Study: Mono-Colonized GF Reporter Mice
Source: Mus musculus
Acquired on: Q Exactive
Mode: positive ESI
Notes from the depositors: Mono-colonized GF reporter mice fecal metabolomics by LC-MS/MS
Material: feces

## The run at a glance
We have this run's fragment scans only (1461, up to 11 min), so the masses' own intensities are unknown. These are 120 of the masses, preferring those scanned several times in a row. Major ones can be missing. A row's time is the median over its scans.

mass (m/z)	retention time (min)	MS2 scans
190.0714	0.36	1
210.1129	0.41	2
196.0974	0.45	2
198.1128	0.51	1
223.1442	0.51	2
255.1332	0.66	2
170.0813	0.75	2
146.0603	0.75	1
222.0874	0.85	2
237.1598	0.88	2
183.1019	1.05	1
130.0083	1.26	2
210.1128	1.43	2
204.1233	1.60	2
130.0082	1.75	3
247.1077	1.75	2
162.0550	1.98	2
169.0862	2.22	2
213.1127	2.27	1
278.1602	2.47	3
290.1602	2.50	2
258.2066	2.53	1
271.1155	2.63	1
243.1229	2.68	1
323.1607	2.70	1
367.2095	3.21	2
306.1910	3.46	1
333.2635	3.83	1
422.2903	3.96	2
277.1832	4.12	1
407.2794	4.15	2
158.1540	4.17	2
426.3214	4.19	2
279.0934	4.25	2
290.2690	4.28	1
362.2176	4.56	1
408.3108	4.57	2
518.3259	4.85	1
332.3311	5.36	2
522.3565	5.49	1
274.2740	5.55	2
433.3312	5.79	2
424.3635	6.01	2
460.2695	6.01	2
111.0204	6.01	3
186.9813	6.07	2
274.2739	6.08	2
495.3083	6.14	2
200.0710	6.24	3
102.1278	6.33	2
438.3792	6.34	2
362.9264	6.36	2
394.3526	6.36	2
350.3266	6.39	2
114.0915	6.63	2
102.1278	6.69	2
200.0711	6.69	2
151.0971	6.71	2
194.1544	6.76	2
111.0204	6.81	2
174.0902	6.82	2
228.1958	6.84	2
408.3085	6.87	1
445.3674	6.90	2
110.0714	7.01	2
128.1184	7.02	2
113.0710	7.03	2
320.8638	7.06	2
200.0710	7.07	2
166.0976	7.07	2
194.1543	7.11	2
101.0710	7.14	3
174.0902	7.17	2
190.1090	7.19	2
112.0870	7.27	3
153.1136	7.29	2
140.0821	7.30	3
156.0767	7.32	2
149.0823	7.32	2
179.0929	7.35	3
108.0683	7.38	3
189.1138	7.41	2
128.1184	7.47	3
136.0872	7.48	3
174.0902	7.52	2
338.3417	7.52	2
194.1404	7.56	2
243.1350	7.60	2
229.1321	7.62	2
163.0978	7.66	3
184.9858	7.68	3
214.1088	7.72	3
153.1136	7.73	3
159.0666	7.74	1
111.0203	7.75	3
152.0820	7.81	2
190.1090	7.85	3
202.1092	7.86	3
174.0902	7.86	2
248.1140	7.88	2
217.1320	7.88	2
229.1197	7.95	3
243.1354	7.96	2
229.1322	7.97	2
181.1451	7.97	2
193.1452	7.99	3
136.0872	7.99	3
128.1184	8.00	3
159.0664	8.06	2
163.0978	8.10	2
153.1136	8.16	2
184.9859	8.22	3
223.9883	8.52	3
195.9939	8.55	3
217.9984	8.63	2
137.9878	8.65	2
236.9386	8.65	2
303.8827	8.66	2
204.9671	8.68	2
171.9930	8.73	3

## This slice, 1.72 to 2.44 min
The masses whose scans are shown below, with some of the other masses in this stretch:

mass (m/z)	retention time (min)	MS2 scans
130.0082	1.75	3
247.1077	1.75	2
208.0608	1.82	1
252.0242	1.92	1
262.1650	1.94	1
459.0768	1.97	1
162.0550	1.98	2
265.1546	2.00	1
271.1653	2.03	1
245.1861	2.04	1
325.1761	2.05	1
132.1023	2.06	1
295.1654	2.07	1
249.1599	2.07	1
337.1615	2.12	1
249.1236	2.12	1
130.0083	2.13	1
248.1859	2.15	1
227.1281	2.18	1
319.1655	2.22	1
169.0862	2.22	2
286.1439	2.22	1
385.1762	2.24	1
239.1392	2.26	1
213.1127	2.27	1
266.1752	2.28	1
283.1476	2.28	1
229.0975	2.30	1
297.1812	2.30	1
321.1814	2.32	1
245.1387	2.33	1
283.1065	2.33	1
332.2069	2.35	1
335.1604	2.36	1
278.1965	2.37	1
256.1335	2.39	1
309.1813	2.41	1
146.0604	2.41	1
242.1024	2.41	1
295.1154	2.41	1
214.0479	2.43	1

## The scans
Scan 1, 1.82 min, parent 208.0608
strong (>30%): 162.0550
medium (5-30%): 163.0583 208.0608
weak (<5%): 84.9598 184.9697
C10H10NO4+; most likely C10H9NO4 as [M+H]+. No structure assigned. (p = 0.92)

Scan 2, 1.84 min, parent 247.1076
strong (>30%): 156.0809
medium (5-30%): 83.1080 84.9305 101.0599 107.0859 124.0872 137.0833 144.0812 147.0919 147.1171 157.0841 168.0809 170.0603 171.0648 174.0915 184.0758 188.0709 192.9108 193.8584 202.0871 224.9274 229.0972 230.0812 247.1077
C13H15N2O3+; most likely C13H14N2O3 as [M+H]+. No structure assigned. (p = 0.88).
Chance of each structure for C13H14N2O3 [M+H]+:
0.28 O=C(O)C1Cc2c([nH]c3ccccc23)C(CO)N1
0.04 N-Acetyltryptophan, CC(=O)NC(Cc1c[nH]c2ccccc12)C(=O)O
0.68 none of these

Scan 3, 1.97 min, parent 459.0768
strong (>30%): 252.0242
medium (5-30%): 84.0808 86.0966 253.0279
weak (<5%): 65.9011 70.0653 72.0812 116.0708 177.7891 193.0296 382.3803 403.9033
Small ions: 86.0966 C5H12N+, 84.0808 C5H10N+.

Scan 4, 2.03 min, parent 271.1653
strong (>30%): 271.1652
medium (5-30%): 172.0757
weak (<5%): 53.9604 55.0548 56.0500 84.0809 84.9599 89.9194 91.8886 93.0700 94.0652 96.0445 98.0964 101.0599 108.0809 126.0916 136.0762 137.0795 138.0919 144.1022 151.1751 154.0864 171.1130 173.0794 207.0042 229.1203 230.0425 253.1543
The ion is C13H23N2O4+. This ion alone may not settle the call. (p = 0.94)

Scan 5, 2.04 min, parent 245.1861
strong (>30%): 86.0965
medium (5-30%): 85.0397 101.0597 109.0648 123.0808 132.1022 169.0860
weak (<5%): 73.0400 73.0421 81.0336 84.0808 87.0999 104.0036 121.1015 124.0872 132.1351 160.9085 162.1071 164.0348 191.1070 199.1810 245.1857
Formula C12H24N2O3, ion [M+H]+. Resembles Leucylleucine (CC(C)CC(N)C(=O)NC(CC(C)C)C(=O)O) but not peak for peak; possibly an isomer. Could also be H-Leu-Ile-OH (CCC(C)C(NC(=O)C(N)CC(C)C)C(=O)O).

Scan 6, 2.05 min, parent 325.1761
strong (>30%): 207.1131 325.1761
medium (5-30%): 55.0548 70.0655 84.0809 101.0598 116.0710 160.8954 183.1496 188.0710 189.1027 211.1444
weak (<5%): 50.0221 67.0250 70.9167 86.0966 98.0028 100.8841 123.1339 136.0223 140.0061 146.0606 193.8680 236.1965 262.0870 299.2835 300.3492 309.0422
Small ions: 116.0710 C5H10NO2+, 101.0598 C5H9O2+, 84.0809 C5H10N+, 70.0655 C4H8N+, 55.0548 C4H7+. Often a marker: 84.0809 (lysine or pipecolate immonium), 70.0655 (proline immonium); isomers are possible. Ranked ion formulas (unconfirmed): C16H25N2O5+, score 0.28.

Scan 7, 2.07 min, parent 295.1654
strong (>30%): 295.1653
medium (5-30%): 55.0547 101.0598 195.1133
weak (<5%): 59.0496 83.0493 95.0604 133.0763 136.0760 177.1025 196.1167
The ion is C15H23N2O4+. (p = 1.00)

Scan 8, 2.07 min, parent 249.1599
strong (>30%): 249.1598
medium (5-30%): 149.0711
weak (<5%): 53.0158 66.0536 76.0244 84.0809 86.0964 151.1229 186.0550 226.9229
Tentative composition C14H21N2O2+. (p = 0.71)

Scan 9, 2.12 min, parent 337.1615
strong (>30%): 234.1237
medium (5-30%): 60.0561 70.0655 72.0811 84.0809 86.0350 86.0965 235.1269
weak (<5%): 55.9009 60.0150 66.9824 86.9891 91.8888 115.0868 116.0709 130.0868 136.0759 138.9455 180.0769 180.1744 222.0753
Small ions: 86.0965 C5H12N+, 84.0809 C5H10N+, 72.0811 C4H10N+, 70.0655 C4H8N+. Often a marker: 84.0809 (lysine or pipecolate immonium); isomers are possible.

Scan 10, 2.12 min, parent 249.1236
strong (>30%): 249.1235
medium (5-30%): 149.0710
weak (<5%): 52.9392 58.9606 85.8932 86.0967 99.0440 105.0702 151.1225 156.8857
Tentative composition C13H17N2O3+. This ion alone may not settle the call. (p = 0.51)

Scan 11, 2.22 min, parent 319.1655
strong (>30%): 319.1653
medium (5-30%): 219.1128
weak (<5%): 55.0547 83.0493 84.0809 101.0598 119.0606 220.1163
Small ions: 119.0606 C7H7N2+, 101.0598 C5H9O2+, 55.0547 C4H7+. Ranked ion formulas (unconfirmed): C17H23N2O4+, score 0.81. The first would be C17H22N2O4 as [M+H]+.

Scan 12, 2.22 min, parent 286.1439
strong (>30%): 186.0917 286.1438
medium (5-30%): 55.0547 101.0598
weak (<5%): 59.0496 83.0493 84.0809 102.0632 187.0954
The ion is C17H20NO3+. (p = 1.00)

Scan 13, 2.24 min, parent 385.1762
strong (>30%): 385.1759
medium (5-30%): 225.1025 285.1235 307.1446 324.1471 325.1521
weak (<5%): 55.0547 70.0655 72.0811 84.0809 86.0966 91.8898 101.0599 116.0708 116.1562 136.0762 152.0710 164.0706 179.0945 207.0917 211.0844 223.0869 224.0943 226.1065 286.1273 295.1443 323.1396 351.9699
Small ions: 101.0599 C5H9O2+, 86.0966 C5H12N+, 84.0809 C5H10N+, 70.0655 C4H8N+, 55.0547 C4H7+. Often a marker: 84.0809 (lysine or pipecolate immonium); isomers are possible. Ranked ion formulas (unconfirmed): C21H25N2O5+, score 0.68. The first would be C21H24N2O5 as [M+H]+.

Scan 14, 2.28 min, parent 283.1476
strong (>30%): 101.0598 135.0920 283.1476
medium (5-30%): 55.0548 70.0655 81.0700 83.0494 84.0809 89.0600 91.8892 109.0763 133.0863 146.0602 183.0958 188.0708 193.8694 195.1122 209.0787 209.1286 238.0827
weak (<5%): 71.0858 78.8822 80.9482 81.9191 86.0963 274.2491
Small ions: 135.0920 C8H11N2+, 109.0763 C6H9N2+, 101.0598 C5H9O2+, 70.0655 C4H8N+, 55.0548 C4H7+. Often a marker: 70.0655 (proline immonium); isomers are possible. Ranked ion formulas (unconfirmed): C14H23N2O2S+, score 0.49.

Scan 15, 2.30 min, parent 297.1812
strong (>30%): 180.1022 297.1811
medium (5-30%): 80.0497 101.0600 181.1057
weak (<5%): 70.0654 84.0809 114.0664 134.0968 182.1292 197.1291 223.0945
Tentative composition C15H25N2O4+. The call may need more than this one scan. (p = 0.61)

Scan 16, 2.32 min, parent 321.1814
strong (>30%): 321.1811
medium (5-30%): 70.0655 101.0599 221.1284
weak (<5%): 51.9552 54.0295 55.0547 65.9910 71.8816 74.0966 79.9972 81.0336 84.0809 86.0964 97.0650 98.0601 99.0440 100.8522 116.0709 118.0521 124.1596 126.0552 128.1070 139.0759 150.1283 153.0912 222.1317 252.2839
Small ions: 116.0709 C5H10NO2+, 101.0599 C5H9O2+, 98.0601 C5H8NO+, 84.0809 C5H10N+, 70.0655 C4H8N+. Often a marker: 84.0809 (lysine or pipecolate immonium), 70.0655 (proline immonium); isomers are possible. Ranked ion formulas (unconfirmed): C17H25N2O4+, score 0.25.

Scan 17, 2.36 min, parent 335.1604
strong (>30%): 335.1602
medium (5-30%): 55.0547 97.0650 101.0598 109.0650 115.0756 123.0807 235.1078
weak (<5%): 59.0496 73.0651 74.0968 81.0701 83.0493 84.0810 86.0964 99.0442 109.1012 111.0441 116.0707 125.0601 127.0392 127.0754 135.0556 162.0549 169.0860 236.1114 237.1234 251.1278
Small ions: 123.0807 C8H11O+, 115.0756 C6H11O2+, 109.0650 C7H9O+, 101.0598 C5H9O2+, 55.0547 C4H7+. Ranked ion formulas (unconfirmed): C17H23N2O5+, score 0.68.

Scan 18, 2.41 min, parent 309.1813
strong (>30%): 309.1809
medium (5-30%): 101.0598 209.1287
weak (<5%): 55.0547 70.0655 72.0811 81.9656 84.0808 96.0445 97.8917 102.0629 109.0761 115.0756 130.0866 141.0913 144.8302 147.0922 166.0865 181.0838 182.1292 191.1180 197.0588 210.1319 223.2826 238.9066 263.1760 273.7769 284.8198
C16H25N2O4+; most likely C16H24N2O4 as [M+H]+. No structure assigned. (p = 0.77)

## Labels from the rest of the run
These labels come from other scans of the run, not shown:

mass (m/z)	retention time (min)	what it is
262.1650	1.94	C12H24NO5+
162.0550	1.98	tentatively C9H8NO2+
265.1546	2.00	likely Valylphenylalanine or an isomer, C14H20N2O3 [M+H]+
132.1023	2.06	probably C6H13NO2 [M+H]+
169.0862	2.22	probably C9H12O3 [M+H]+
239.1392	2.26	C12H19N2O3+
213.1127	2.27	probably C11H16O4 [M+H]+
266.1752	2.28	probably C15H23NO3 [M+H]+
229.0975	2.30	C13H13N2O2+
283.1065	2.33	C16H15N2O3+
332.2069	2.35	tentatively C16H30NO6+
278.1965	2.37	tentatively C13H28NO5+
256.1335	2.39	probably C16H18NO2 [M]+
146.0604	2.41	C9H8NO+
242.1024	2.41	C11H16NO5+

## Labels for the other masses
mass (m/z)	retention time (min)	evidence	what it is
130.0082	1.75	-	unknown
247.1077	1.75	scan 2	probably C13H14N2O3 [M+H]+
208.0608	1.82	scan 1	probably C10H9NO4 [M+H]+
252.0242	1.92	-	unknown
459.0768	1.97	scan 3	unknown
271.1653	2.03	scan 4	probably C13H23N2O4+
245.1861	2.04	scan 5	tentatively Leucylleucine or an isomer, C12H24N2O3 [M+H]+
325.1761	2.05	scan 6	unknown
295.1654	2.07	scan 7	C15H23N2O4+
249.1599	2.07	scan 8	tentatively C14H21N2O2+
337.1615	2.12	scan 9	unknown
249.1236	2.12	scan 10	tentatively C13H17N2O3+
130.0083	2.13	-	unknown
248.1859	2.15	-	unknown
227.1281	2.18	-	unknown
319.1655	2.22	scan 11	unknown
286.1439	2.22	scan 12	C17H20NO3+
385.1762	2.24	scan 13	unknown
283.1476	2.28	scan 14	unknown
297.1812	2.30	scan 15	tentatively C15H25N2O4+
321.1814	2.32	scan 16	unknown
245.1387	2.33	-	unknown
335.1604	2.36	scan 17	unknown
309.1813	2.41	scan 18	probably C16H24N2O4 [M+H]+
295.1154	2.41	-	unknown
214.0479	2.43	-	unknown